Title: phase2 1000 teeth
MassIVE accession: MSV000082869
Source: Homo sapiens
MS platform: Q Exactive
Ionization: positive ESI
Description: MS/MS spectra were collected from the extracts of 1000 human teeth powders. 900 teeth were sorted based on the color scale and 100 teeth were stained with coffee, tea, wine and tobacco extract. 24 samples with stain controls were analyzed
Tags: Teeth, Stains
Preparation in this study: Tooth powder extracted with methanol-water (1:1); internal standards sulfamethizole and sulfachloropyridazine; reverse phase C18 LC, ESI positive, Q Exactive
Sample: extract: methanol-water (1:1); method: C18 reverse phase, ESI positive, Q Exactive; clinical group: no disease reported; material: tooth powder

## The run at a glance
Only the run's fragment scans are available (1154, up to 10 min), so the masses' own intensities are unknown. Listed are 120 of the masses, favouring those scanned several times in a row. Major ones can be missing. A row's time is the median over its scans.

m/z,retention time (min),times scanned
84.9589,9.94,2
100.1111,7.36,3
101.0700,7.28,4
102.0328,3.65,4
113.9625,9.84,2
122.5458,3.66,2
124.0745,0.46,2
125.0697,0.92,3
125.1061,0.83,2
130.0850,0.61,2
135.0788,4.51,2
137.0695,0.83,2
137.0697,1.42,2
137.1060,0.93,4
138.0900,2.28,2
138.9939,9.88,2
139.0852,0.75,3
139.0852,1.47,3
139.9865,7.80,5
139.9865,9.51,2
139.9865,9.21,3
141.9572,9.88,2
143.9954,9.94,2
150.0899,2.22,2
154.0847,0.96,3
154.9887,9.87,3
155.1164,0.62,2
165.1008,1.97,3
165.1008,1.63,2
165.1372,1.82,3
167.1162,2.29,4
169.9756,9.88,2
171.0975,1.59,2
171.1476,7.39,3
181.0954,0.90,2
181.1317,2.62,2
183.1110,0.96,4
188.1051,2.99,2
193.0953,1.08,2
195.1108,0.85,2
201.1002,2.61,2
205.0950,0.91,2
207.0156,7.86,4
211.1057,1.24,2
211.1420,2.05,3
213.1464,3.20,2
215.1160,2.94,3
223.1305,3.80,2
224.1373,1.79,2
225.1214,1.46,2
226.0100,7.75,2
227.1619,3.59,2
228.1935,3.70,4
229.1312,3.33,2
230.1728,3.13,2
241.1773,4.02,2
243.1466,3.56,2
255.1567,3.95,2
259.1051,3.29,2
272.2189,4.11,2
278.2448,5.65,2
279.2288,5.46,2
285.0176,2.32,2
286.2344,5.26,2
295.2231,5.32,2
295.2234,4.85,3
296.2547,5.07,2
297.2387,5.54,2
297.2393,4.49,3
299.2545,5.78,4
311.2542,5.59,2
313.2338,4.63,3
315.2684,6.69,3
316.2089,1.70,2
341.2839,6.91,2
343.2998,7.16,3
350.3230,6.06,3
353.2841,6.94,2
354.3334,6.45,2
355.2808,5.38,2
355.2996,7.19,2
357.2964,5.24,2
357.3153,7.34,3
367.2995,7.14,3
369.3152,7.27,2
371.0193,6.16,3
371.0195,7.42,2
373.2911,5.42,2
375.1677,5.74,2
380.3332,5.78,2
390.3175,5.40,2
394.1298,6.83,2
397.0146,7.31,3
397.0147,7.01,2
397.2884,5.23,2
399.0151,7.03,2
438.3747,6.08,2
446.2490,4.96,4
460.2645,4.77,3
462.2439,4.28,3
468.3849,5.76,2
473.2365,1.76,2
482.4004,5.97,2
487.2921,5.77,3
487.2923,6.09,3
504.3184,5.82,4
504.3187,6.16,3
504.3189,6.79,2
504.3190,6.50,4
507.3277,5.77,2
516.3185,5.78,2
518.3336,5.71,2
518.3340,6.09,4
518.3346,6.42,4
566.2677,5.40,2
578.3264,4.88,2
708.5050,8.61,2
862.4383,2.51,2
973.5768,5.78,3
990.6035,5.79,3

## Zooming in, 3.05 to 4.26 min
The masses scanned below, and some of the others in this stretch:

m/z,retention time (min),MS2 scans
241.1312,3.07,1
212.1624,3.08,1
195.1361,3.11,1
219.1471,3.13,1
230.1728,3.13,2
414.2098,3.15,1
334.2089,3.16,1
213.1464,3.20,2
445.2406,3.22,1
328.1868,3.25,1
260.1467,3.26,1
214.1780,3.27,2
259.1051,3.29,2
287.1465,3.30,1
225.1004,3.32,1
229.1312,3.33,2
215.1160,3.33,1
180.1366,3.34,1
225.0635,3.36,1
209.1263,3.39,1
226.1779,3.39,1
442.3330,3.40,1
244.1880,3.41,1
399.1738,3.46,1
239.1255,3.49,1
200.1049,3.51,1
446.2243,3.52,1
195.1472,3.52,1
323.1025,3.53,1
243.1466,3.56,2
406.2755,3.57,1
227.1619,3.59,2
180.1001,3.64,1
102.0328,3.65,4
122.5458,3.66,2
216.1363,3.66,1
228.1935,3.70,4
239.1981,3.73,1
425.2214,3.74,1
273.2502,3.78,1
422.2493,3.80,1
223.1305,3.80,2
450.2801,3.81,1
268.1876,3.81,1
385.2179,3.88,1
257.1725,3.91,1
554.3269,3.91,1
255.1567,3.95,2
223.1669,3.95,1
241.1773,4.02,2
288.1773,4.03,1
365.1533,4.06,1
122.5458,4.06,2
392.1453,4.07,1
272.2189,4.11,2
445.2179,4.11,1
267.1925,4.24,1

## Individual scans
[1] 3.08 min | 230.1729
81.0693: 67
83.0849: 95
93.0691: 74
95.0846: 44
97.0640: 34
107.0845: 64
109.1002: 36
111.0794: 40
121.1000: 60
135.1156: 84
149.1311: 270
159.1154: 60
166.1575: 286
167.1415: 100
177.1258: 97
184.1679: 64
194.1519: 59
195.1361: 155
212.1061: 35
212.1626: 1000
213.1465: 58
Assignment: Ion C12H24NO3+, likely [M+H]+ of C12H23NO3; structure open. Likely class: Fatty Acyls.
Chance of each structure for C12H23NO3 [M+H]+:
- 12-amino-12-oxododecanoic acid, NC(=O)CCCCCCCCCCC(=O)O (in silico), p=21%
- not listed, p=79%
Fragment ions:
- 213.1465 = C12H21O3+ (NH3 lost)
- 212.1626 = C12H22NO2+ (H2O lost)
- 195.1361 = C12H19O2+ (H2O + NH3 lost)
- 194.1519 = C12H20NO+ (2 H2O lost)
- 184.1679 = C11H22NO+ (CH2O2 lost)
- 177.1258 = C12H17O+ (2 H2O + NH3 lost)
- 167.1415 = C11H19O+ (CH5NO2 lost)
- 166.1575 = C11H20N+ (CH2O2 + H2O lost)
- 159.1154 = C12H15+
- 149.1311 = C11H17+
- 135.1156 = C10H15+
- 121.1000 = C9H13+
- 111.0794 = C7H11O+ (C5H13NO2 lost)
- 107.0845 = C8H11+
- 95.0846 = C7H11+ (C5H13NO3 lost)
- 93.0691 = C7H9+
- 83.0849 = C6H11+ (C6H13NO3 lost)
- 81.0693 = C6H9+ (C6H15NO3 lost)

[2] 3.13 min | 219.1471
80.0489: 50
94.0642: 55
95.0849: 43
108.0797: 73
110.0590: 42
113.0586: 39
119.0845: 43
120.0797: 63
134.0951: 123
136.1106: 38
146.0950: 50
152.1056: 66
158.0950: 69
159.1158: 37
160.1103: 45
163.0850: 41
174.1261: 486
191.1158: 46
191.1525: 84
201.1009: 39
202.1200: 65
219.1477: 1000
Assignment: Ion C13H19N2O+, likely [M+H]+ of C13H18N2O; structure open.
Fragment ions:
- 219.1477 = precursor
- 202.1200 = C13H16NO+ (NH3 lost)
- 191.1525 = C12H19N2+ (CO lost)
- 191.1158 = C11H15N2O+ (C2H4 lost)
- 174.1261 = C12H16N+ (CH3NO lost)
- 163.0850 = C9H11N2O+ (C4H8 lost)
- 160.1103 = C11H14N+ (C2H5NO lost)
- 159.1158 = C12H15+ (CH4N2O lost)
- 158.0950 = C11H12N+ (C2H7NO lost)
- 152.1056 = C9H14NO+ (C4H5N lost)
- 146.0950 = C10H12N+ (C3H7NO lost)
- 136.1106 = C9H14N+ (C4H5NO lost)
- 134.0951 = C9H12N+ (C4H7NO lost)
- 120.0797 = C8H10N+ (C5H9NO lost)
- 119.0845 = C9H11+ (C4H8N2O lost)
- 110.0590 = C6H8NO+ (C7H11N lost)
- 108.0797 = C7H10N+ (C6H9NO lost)
- 95.0849 = C7H11+ (C6H8N2O lost)
- 94.0642 = C6H8N+ (C7H11NO lost)
- 80.0489 = C5H6N+ (C8H13NO lost)

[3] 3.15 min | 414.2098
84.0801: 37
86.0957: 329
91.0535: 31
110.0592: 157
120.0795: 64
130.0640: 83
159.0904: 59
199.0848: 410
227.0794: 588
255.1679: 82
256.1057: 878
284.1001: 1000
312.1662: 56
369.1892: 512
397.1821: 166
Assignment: The ion is C21H28N5O4+. Likely class: Carboxylic acids and derivatives.
Fragment ions:
- 397.1821 = C21H25N4O4+ (NH3 lost)
- 369.1892 = C20H25N4O3+ (CH3NO lost)
- 284.1001 = C15H14N3O3+ (C6H14N2O lost)
- 256.1057 = C14H14N3O2+ (C7H14N2O2 lost)
- 255.1679 = C13H23N2O3+ (C8H5N3O lost)
- 227.0794 = C13H11N2O2+ (C8H17N3O2 lost)
- 199.0848 = C12H11N2O+
- 159.0904 = C10H11N2+
- 130.0640 = C9H8N+
- 120.0795 = C8H10N+
- 110.0592 = C6H8NO+
- 86.0957 = C5H12N+

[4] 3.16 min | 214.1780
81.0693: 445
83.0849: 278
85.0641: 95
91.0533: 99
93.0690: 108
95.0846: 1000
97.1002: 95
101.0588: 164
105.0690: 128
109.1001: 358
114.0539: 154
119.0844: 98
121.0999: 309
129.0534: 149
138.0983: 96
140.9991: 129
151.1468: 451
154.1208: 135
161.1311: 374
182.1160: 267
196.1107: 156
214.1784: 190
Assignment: The ion is C12H24NO2+.
Fragment ions:
- 214.1784 = precursor
- 161.1311 = C12H17+ (2 H2O + NH3 lost)
- 154.1208 = C9H16NO+ (C3H8O lost)
- 151.1468 = C11H19+ (CH5NO2 lost)
- 121.0999 = C9H13+
- 119.0844 = C9H11+
- 114.0539 = C5H8NO2+ (C7H16 lost)
- 109.1001 = C8H13+ (C4H11NO2 lost)
- 105.0690 = C8H9+
- 101.0588 = C5H9O2+ (C7H15N lost)
- 97.1002 = C7H13+ (C5H11NO2 lost)
- 95.0846 = C7H11+ (C5H13NO2 lost)
- 93.0690 = C7H9+
- 91.0533 = C7H7+
- 85.0641 = C5H9O+ (C7H15NO lost)
- 83.0849 = C6H11+ (C6H13NO2 lost)
- 81.0693 = C6H9+ (C6H15NO2 lost)

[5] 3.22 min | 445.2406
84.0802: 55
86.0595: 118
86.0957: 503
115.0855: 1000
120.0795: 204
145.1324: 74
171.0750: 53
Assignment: Small ions: 171.0750 C7H11N2O3+, 145.1324 C7H17N2O+, 120.0795 C8H10N+, 115.0855 C5H11N2O+, 86.0957 C5H12N+, 86.0595 C4H8NO+, 84.0802 C5H10N+. Formula candidates: C23H33N4O5+, score 0.46. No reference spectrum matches.

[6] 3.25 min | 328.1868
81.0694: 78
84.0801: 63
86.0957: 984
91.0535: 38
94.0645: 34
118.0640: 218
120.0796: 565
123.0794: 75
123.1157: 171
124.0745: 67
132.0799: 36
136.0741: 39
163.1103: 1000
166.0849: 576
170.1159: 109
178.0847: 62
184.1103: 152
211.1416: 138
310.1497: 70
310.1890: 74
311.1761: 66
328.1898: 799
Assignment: Small ions: 170.1159 C9H16NO2+, 166.0849 C9H12NO2+, 163.1103 C11H15O+, 124.0745 C7H10NO+, 123.1157 C9H15+, 123.0794 C8H11O+, 120.0796 C8H10N+, 118.0640 C8H8N+, 86.0957 C5H12N+, 84.0801 C5H10N+, 81.0694 C6H9+. Formula candidates: C20H26NO3+, score 0.43. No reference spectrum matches.

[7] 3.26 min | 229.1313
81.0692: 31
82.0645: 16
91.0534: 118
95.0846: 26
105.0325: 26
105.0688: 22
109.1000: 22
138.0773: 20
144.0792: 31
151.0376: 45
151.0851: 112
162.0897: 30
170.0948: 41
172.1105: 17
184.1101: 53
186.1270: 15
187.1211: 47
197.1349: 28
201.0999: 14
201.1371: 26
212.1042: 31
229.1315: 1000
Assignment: Ion C14H17N2O+, likely [M+H]+ of C14H16N2O; structure open.
Fragment ions:
- 229.1315 = precursor
- 212.1042 = C14H14NO+ (NH3 lost)
- 201.1371 = C13H17N2+ (CO lost)
- 201.0999 = C12H13N2O+ (C2H4 lost)
- 187.1211 = C12H15N2+ (C2H2O lost)
- 184.1101 = C13H14N+ (CH3NO lost)
- 172.1105 = C12H14N+ (C2H3NO lost)
- 170.0948 = C12H12N+ (C2H5NO lost)
- 162.0897 = C10H12NO+ (C4H5N lost)
- 151.0851 = C8H11N2O+ (C6H6 lost)
- 144.0792 = C10H10N+ (C4H7NO lost)
- 138.0773 = C7H10N2O+•
- 109.1000 = C8H13+ (C6H4N2O lost)
- 105.0688 = C8H9+ (C6H8N2O lost)
- 105.0325 = C7H5O+ (C7H12N2 lost)
- 95.0846 = C7H11+ (C7H6N2O lost)
- 91.0534 = C7H7+ (C7H10N2O lost)
- 82.0645 = C5H8N+ (C9H9NO lost)
- 81.0692 = C6H9+ (C8H8N2O lost)

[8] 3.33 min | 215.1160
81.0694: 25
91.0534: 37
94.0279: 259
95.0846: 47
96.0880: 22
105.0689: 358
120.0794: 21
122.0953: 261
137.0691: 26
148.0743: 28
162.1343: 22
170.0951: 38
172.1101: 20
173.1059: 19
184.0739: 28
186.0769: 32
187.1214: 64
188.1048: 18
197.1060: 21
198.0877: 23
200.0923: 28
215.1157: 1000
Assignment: Ion C13H15N2O+, likely [M+H]+ of C13H14N2O; structure open.
Fragment ions:
- 215.1157 = precursor
- 197.1060 = C13H13N2+ (H2O lost)
- 188.1048 = C12H14NO+ (HCN lost)
- 187.1214 = C12H15N2+ (CO lost)
- 173.1059 = C11H13N2+ (C2H2O lost)
- 172.1101 = C12H14N+ (HNCO lost)
- 170.0951 = C12H12N+ (CH3NO lost)
- 148.0743 = C9H10NO+ (C4H5N lost)
- 137.0691 = C7H9N2O+ (C6H6 lost)
- 122.0953 = C8H12N+ (C5H3NO lost)
- 120.0794 = C8H10N+ (C5H5NO lost)
- 105.0689 = C8H9+ (C5H6N2O lost)
- 95.0846 = C7H11+ (C6H4N2O lost)
- 94.0279 = C5H4NO+ (C8H11N lost)
- 91.0534 = C7H7+ (C6H8N2O lost)
- 81.0694 = C6H9+ (C7H6N2O lost)

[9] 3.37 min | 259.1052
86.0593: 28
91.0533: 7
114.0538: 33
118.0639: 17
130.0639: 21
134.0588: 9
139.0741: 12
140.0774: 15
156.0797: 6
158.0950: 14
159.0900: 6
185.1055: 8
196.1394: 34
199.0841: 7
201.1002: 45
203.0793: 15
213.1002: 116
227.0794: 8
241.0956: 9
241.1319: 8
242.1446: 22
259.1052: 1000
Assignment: The ion is C14H15N2O3+.
Fragment ions:
- 259.1052 = precursor
- 241.0956 = C14H13N2O2+ (H2O lost)
- 227.0794 = C13H11N2O2+ (CH4O lost)
- 213.1002 = C13H13N2O+ (CH2O2 lost)
- 203.0793 = C11H11N2O2+ (C3H4O lost)
- 201.1002 = C12H13N2O+ (C2H2O2 lost)
- 199.0841 = C12H11N2O+ (C2H4O2 lost)
- 185.1055 = C12H13N2+ (C2H2O3 lost)
- 159.0900 = C10H11N2+ (C4H4O3 lost)
- 158.0950 = C11H12N+ (C3H3NO3 lost)
- 156.0797 = C11H10N+ (C3H5NO3 lost)
- 139.0741 = C8H11O2+ (C6H4N2O lost)
- 134.0588 = C8H8NO+ (C6H7NO2 lost)
- 130.0639 = C9H8N+ (C5H7NO3 lost)
- 118.0639 = C8H8N+ (C6H7NO3 lost)
- 114.0538 = C5H8NO2+ (C9H7NO lost)
- 91.0533 = C7H7+ (C7H8N2O3 lost)
- 86.0593 = C4H8NO+ (C10H7NO2 lost)

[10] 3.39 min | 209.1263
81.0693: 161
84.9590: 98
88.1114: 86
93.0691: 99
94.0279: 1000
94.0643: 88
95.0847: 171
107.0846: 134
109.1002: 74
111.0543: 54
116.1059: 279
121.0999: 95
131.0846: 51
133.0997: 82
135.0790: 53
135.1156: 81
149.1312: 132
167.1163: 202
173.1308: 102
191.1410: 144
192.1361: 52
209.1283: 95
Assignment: Tentative composition C11H17N2O2+. This spectrum alone may not be enough to confirm it.
Fragment ions:
- 209.1283 = precursor
- 167.1163 = C9H15N2O+ (C2H2O lost)
- 135.1156 = C10H15+ (CH2N2O2 lost)
- 135.0790 = C9H11O+ (C2H6N2O lost)
- 133.0997 = C10H13+ (CH4N2O2 lost)
- 131.0846 = C10H11+ (CH6N2O2 lost)
- 121.0999 = C9H13+ (C2H4N2O2 lost)
- 116.1059 = C6H14NO+ (C5H3NO lost)
- 111.0543 = C5H7N2O+ (C6H10O lost)
- 109.1002 = C8H13+ (C3H4N2O2 lost)
- 107.0846 = C8H11+ (C3H6N2O2 lost)
- 95.0847 = C7H11+ (C4H6N2O2 lost)
- 94.0643 = C6H8N+ (C5H9NO2 lost)
- 94.0279 = C5H4NO+ (C6H13NO lost)
- 93.0691 = C7H9+ (C4H8N2O2 lost)
- 88.1114 = C5H14N+ (C6H3NO2 lost)
- 81.0693 = C6H9+ (C5H8N2O2 lost)

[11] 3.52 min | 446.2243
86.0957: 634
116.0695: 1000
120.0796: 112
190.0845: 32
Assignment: Ion C23H32N3O6+, likely [M+H]+ of C23H31N3O6; structure open. Likely class: Carboxylic acids and derivatives.
Fragment ions:
- 120.0796 = C8H10N+
- 116.0695 = C5H10NO2+
- 86.0957 = C5H12N+

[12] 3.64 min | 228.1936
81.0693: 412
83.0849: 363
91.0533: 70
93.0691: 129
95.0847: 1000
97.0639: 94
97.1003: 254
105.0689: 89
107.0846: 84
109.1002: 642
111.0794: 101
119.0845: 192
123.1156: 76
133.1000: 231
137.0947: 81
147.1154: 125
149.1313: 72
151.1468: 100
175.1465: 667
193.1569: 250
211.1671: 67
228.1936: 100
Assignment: The ion is C13H26NO2+. Likely class: Fatty Acyls.
Fragment ions:
- 228.1936 = precursor
- 211.1671 = C13H23O2+ (NH3 lost)
- 193.1569 = C13H21O+ (H2O + NH3 lost)
- 175.1465 = C13H19+ (2 H2O + NH3 lost)
- 151.1468 = C11H19+ (C2H7NO2 lost)
- 149.1313 = C11H17+
- 147.1154 = C11H15+
- 133.1000 = C10H13+
- 123.1156 = C9H15+ (C4H11NO2 lost)
- 119.0845 = C9H11+
- 111.0794 = C7H11O+ (C6H15NO lost)
- 109.1002 = C8H13+ (C5H13NO2 lost)
- 107.0846 = C8H11+
- 105.0689 = C8H9+
- 97.1003 = C7H13+ (C6H13NO2 lost)
- 97.0639 = C6H9O+ (C7H17NO lost)
- 95.0847 = C7H11+ (C6H15NO2 lost)
- 93.0691 = C7H9+
- 91.0533 = C7H7+
- 83.0849 = C6H11+ (C7H15NO2 lost)
- 81.0693 = C6H9+ (C7H17NO2 lost)

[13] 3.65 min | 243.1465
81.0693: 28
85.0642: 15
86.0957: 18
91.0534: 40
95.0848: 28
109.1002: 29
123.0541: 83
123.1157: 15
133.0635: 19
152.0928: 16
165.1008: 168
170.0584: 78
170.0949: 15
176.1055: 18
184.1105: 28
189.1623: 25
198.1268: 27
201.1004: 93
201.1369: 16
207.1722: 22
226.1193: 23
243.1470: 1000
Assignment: Ion C15H19N2O+, likely [M+H]+ of C15H18N2O; structure open.
Fragment ions:
- 243.1470 = precursor
- 201.1369 = C13H17N2+ (C2H2O lost)
- 201.1004 = C12H13N2O+ (C3H6 lost)
- 198.1268 = C14H16N+ (CH3NO lost)
- 184.1105 = C13H14N+ (C2H5NO lost)
- 176.1055 = C11H14NO+ (C4H5N lost)
- 170.0949 = C12H12N+ (C3H7NO lost)
- 170.0584 = C11H8NO+ (C4H11N lost)
- 165.1008 = C9H13N2O+ (C6H6 lost)
- 133.0635 = C9H9O+ (C6H10N2 lost)
- 123.1157 = C9H15+ (C6H4N2O lost)
- 123.0541 = C6H7N2O+ (C9H12 lost)
- 109.1002 = C8H13+ (C7H6N2O lost)
- 95.0848 = C7H11+ (C8H8N2O lost)
- 91.0534 = C7H7+ (C8H12N2O lost)
- 86.0957 = C5H12N+ (C10H7NO lost)
- 85.0642 = C5H9O+ (C10H10N2 lost)
- 81.0693 = C6H9+ (C9H10N2O lost)

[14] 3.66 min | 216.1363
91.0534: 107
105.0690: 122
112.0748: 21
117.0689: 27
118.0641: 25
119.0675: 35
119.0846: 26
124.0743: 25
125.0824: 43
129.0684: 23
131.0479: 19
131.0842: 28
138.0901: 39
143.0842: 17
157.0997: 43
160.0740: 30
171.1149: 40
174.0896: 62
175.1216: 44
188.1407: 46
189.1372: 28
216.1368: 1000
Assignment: Ion C14H18NO+, likely [M+H]+ of C14H17NO; structure open.
Fragment ions:
- 216.1368 = precursor
- 188.1407 = C13H18N+ (CO lost)
- 174.0896 = C11H12NO+ (C3H6 lost)
- 171.1149 = C13H15+ (CH3NO lost)
- 160.0740 = C10H10NO+ (C4H8 lost)
- 157.0997 = C12H13+ (C2H5NO lost)
- 143.0842 = C11H11+ (C3H7NO lost)
- 138.0901 = C8H12NO+ (C6H6 lost)
- 131.0842 = C10H11+ (C4H7NO lost)
- 131.0479 = C9H7O+ (C5H11N lost)
- 129.0684 = C10H9+ (C4H9NO lost)
- 124.0743 = C7H10NO+ (C7H8 lost)
- 119.0846 = C9H11+ (C5H7NO lost)
- 118.0641 = C8H8N+ (C6H10O lost)
- 117.0689 = C9H9+ (C5H9NO lost)
- 112.0748 = C6H10NO+ (C8H8 lost)
- 105.0690 = C8H9+ (C6H9NO lost)
- 91.0534 = C7H7+ (C7H11NO lost)

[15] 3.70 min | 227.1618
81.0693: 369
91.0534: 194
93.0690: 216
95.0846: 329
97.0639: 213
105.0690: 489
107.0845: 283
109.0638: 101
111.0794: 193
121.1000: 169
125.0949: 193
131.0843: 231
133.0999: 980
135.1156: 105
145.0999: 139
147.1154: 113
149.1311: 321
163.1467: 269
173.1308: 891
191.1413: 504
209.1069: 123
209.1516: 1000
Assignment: The ion is C13H23O3+.
Fragment ions:
- 209.1516 = C13H21O2+ (H2O lost)
- 191.1413 = C13H19O+ (2 H2O lost)
- 173.1308 = C13H17+ (3 H2O lost)
- 163.1467 = C12H19+ (CH2O2 + H2O lost)
- 149.1311 = C11H17+ (C2H6O3 lost)
- 147.1154 = C11H15+
- 145.0999 = C11H13+
- 135.1156 = C10H15+ (C3H8O3 lost)
- 133.0999 = C10H13+
- 131.0843 = C10H11+
- 125.0949 = C8H13O+ (C5H10O2 lost)
- 121.1000 = C9H13+ (C4H10O3 lost)
- 111.0794 = C7H11O+ (C6H12O2 lost)
- 109.0638 = C7H9O+ (C6H14O2 lost)
- 107.0845 = C8H11+ (C5H12O3 lost)
- 105.0690 = C8H9+
- 97.0639 = C6H9O+ (C7H14O2 lost)
- 95.0846 = C7H11+ (C6H12O3 lost)
- 93.0690 = C7H9+ (C6H14O3 lost)
- 91.0534 = C7H7+
- 81.0693 = C6H9+ (C7H14O3 lost)

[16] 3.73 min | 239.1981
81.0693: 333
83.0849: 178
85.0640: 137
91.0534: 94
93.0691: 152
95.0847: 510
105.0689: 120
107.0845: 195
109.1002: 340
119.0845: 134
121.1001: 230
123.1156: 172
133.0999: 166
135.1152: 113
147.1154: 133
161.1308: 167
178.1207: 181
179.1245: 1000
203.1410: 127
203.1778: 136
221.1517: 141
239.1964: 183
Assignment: The ion is C15H27O2+.
Fragment ions:
- 239.1964 = precursor
- 203.1778 = C15H23+ (2 H2O lost)
- 161.1308 = C12H17+
- 135.1152 = C10H15+ (C5H12O2 lost)
- 123.1156 = C9H15+ (C6H12O2 lost)
- 121.1001 = C9H13+ (C6H14O2 lost)
- 119.0845 = C9H11+
- 109.1002 = C8H13+ (C7H14O2 lost)
- 107.0845 = C8H11+ (C7H16O2 lost)
- 105.0689 = C8H9+
- 95.0847 = C7H11+ (C8H16O2 lost)
- 93.0691 = C7H9+ (C8H18O2 lost)
- 91.0534 = C7H7+
- 85.0640 = C5H9O+ (C10H18O lost)
- 83.0849 = C6H11+ (C9H16O2 lost)
- 81.0693 = C6H9+ (C9H18O2 lost)

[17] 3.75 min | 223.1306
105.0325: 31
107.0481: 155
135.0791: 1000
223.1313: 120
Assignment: The ion is C13H19O3+.
Fragment ions:
- 223.1313 = precursor
- 135.0791 = C9H11O+ (C4H8O2 lost)
- 107.0481 = C7H7O+ (C6H12O2 lost)

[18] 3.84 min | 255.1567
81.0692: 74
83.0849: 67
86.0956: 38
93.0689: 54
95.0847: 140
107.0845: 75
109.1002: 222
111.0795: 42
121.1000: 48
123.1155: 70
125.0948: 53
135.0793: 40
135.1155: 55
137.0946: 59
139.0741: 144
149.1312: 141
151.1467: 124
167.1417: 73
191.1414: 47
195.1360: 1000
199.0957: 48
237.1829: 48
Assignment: The ion is C14H23O4+.
Fragment ions:
- 195.1360 = C12H19O2+ (C2H4O2 lost)
- 191.1414 = C13H19O+ (CH2O2 + H2O lost)
- 167.1417 = C11H19O+ (C3H4O3 lost)
- 151.1467 = C11H19+ (C3H4O4 lost)
- 149.1312 = C11H17+ (C3H6O4 lost)
- 139.0741 = C8H11O2+ (C6H12O2 lost)
- 137.0946 = C9H13O+ (C5H10O3 lost)
- 135.1155 = C10H15+ (C4H8O4 lost)
- 135.0793 = C9H11O+ (C5H12O3 lost)
- 125.0948 = C8H13O+ (C6H10O3 lost)
- 123.1155 = C9H15+ (C5H8O4 lost)
- 121.1000 = C9H13+ (C5H10O4 lost)
- 111.0795 = C7H11O+ (C7H12O3 lost)
- 109.1002 = C8H13+ (C6H10O4 lost)
- 107.0845 = C8H11+ (C6H12O4 lost)
- 95.0847 = C7H11+ (C7H12O4 lost)
- 93.0689 = C7H9+ (C7H14O4 lost)
- 83.0849 = C6H11+ (C8H12O4 lost)
- 81.0692 = C6H9+ (C8H14O4 lost)

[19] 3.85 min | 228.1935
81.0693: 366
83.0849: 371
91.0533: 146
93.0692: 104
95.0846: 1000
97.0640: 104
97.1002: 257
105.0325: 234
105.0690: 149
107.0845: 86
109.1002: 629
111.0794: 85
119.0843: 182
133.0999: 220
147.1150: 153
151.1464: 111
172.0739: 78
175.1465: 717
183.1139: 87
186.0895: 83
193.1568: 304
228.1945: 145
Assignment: The ion is C13H26NO2+. Likely class: Fatty Acyls.
Fragment ions:
- 228.1945 = precursor
- 193.1568 = C13H21O+ (H2O + NH3 lost)
- 175.1465 = C13H19+ (2 H2O + NH3 lost)
- 151.1464 = C11H19+ (C2H7NO2 lost)
- 147.1150 = C11H15+
- 133.0999 = C10H13+
- 119.0843 = C9H11+
- 111.0794 = C7H11O+ (C6H15NO lost)
- 109.1002 = C8H13+ (C5H13NO2 lost)
- 107.0845 = C8H11+
- 105.0690 = C8H9+
- 97.1002 = C7H13+ (C6H13NO2 lost)
- 97.0640 = C6H9O+ (C7H17NO lost)
- 95.0846 = C7H11+ (C6H15NO2 lost)
- 93.0692 = C7H9+
- 91.0533 = C7H7+
- 83.0849 = C6H11+ (C7H15NO2 lost)
- 81.0693 = C6H9+ (C7H17NO2 lost)

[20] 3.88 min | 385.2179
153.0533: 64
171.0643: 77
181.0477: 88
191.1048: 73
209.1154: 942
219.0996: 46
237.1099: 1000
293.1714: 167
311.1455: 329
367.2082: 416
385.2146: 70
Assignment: The ion is C20H33O7+.
Fragment ions:
- 385.2146 = precursor
- 367.2082 = C20H31O6+ (H2O lost)
- 311.1455 = C16H23O6+ (C4H10O lost)
- 293.1714 = C17H25O4+ (C3H8O3 lost)
- 237.1099 = C13H17O4+ (C7H16O3 lost)
- 209.1154 = C12H17O3+ (C8H16O4 lost)
- 191.1048 = C12H15O2+ (C8H18O5 lost)
- 181.0477 = C9H9O4+
- 171.0643 = C8H11O4+
- 153.0533 = C8H9O3+

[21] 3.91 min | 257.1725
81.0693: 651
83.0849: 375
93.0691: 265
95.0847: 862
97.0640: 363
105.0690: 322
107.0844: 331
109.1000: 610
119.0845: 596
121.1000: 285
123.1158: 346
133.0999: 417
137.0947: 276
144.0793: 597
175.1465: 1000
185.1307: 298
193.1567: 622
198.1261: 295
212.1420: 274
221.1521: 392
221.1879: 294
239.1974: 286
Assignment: Level 3: related to the [M+H]+ ion of Dodecanedioic acid, O=C(O)CCCCCCCCCCC(=O)O, with +C2H2 (+26.0157 Da). Formula C14H24O4, [M+H]+. The link is tentative.
Fragment ions:
- 221.1521 = C14H21O2+ (2 H2O lost)
- 193.1567 = C13H21O+ (CH2O2 + H2O lost)
- 185.1307 = C14H17+
- 175.1465 = C13H19+
- 137.0947 = C9H13O+ (C5H12O3 lost)
- 133.0999 = C10H13+
- 123.1158 = C9H15+ (C5H10O4 lost)
- 121.1000 = C9H13+ (C5H12O4 lost)
- 119.0845 = C9H11+
- 109.1000 = C8H13+ (C6H12O4 lost)
- 107.0844 = C8H11+ (C6H14O4 lost)
- 105.0690 = C8H9+
- 97.0640 = C6H9O+ (C8H16O3 lost)
- 95.0847 = C7H11+ (C7H14O4 lost)
- 93.0691 = C7H9+ (C7H16O4 lost)
- 83.0849 = C6H11+ (C8H14O4 lost)
- 81.0693 = C6H9+ (C8H16O4 lost)

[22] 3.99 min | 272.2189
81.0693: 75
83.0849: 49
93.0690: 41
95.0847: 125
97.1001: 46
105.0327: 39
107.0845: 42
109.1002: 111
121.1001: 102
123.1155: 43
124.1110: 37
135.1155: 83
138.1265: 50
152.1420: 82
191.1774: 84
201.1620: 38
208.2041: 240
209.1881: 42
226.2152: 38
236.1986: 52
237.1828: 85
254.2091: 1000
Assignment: Ion C15H30NO3+, likely [M+H]+ of C15H29NO3; structure open.
Chance of each structure for C15H29NO3 [M+H]+:
- 15-amino-15-oxopentadecanoic acid, NC(=O)CCCCCCCCCCCCCC(=O)O (in silico), p=16%
- not listed, p=84%
Fragment ions:
- 254.2091 = C15H28NO2+ (H2O lost)
- 237.1828 = C15H25O2+ (H2O + NH3 lost)
- 236.1986 = C15H26NO+ (2 H2O lost)
- 209.1881 = C14H25O+ (CH5NO2 lost)
- 208.2041 = C14H26N+ (CH2O2 + H2O lost)
- 191.1774 = C14H23+
- 152.1420 = C10H18N+ (C5H12O3 lost)
- 138.1265 = C9H16N+ (C6H14O3 lost)
- 135.1155 = C10H15+
- 123.1155 = C9H15+ (C6H15NO3 lost)
- 121.1001 = C9H13+
- 109.1002 = C8H13+ (C7H17NO3 lost)
- 107.0845 = C8H11+
- 97.1001 = C7H13+ (C8H17NO3 lost)
- 95.0847 = C7H11+ (C8H19NO3 lost)
- 93.0690 = C7H9+
- 83.0849 = C6H11+ (C9H19NO3 lost)
- 81.0693 = C6H9+ (C9H21NO3 lost)

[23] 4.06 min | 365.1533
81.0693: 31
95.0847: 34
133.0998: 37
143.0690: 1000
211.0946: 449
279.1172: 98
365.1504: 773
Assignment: Small ions: 143.0690 C7H11O3+. Formula candidates: C17H26NaO7+, score 0.17. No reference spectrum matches.

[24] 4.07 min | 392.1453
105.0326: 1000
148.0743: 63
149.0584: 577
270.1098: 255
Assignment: The ion is C23H22NO5+. Likely class: Benzene and substituted derivatives.
Fragment ions:
- 270.1098 = C16H16NO3+ (C7H6O2 lost)
- 149.0584 = C9H9O2+
- 148.0743 = C9H10NO+
- 105.0326 = C7H5O+

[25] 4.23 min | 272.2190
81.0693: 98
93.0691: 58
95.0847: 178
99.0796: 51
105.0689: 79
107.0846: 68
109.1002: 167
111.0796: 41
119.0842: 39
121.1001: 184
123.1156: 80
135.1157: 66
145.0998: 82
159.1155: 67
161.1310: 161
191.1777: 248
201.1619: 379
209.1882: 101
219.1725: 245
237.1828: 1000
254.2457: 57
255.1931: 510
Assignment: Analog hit: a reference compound | C=CC(C)(O)CCC=C(C)C1CC=C(C)C(=O)O1 | [M+NH4]+ | delta +4.0313 | +H4. Ion C15H30NO3+, neutral C15H26O3. The link is tentative.
Fragment ions:
- 237.1828 = C15H25O2+ (H2O + NH3 lost)
- 219.1725 = C15H23O+ (2 H2O + NH3 lost)
- 209.1882 = C14H25O+ (CH5NO2 lost)
- 201.1619 = C15H21+
- 191.1777 = C14H23+
- 161.1310 = C12H17+
- 159.1155 = C12H15+
- 145.0998 = C11H13+
- 135.1157 = C10H15+
- 123.1156 = C9H15+ (C6H15NO3 lost)
- 121.1001 = C9H13+
- 119.0842 = C9H11+
- 111.0796 = C7H11O+ (C8H19NO2 lost)
- 109.1002 = C8H13+ (C7H17NO3 lost)
- 107.0846 = C8H11+
- 105.0689 = C8H9+
- 99.0796 = C6H11O+ (C9H19NO2 lost)
- 95.0847 = C7H11+ (C8H19NO3 lost)
- 93.0691 = C7H9+
- 81.0693 = C6H9+ (C9H21NO3 lost)

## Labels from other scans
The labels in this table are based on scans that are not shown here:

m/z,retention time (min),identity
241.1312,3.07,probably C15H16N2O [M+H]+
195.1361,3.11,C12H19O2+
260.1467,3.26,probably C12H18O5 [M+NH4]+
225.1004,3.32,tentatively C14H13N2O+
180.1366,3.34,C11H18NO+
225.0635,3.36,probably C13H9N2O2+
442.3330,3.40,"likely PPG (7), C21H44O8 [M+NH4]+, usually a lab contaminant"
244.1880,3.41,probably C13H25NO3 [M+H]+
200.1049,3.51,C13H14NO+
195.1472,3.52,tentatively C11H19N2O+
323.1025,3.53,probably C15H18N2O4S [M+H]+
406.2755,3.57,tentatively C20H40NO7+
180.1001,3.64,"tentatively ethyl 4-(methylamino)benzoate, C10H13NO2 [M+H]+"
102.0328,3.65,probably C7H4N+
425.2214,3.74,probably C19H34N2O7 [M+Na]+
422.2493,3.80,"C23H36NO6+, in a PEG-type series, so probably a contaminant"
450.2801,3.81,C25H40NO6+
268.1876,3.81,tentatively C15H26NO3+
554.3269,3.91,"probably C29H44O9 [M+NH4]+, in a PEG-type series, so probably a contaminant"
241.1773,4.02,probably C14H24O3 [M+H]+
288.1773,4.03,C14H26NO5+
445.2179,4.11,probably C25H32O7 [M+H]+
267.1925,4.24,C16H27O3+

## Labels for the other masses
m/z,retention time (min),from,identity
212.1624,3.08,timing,probably [M+H-H2O]+ of the molecule that gives 230.1728 (C12H23NO3)
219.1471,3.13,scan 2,probably C13H18N2O [M+H]+
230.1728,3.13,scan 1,probably C12H23NO3 [M+H]+
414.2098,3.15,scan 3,C21H28N5O4+
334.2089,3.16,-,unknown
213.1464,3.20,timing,probably [M+H-NH3]+ of the molecule that gives 230.1728 (C12H23NO3)
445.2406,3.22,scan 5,unknown
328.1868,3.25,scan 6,unknown
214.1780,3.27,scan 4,C12H24NO2+
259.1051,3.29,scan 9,C14H15N2O3+
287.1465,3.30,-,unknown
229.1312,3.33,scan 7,probably C14H16N2O [M+H]+
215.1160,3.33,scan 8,probably C13H14N2O [M+H]+
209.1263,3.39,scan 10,tentatively C11H17N2O2+
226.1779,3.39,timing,probably [M+H-H2O]+ of the molecule that gives 244.1880 (C13H25NO3)
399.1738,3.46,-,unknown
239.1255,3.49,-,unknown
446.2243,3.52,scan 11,probably C23H31N3O6 [M+H]+
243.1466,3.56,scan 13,probably C15H18N2O [M+H]+
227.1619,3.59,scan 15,C13H23O3+
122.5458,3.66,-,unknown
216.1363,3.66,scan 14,probably C14H17NO [M+H]+
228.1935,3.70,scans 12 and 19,C13H26NO2+
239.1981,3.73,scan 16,C15H27O2+
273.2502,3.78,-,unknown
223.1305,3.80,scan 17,C13H19O3+
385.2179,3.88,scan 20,C20H33O7+
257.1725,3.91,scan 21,probably C14H24O4 [M+H]+
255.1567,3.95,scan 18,C14H23O4+
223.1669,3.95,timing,probably [M+H-H2O]+ of the molecule that gives 241.1773 (C14H24O3)
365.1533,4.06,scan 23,unknown
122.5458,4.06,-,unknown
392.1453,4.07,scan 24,C23H22NO5+
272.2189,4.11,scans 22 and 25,probably C15H29NO3 [M+H]+

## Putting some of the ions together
- At 3.13 min, 3 masses probably come from one molecule, C12H23NO3: 230.1728 [M+H]+, 212.1624 [M+H-H2O]+ and 213.1464 [M+H-NH3]+.
- At 3.41 min, 2 masses probably come from one molecule, C13H25NO3: 244.1880 [M+H]+ and 226.1779 [M+H-H2O]+.
- At 4.02 min, 2 masses probably come from one molecule, C14H24O3: 241.1773 [M+H]+ and 223.1669 [M+H-H2O]+.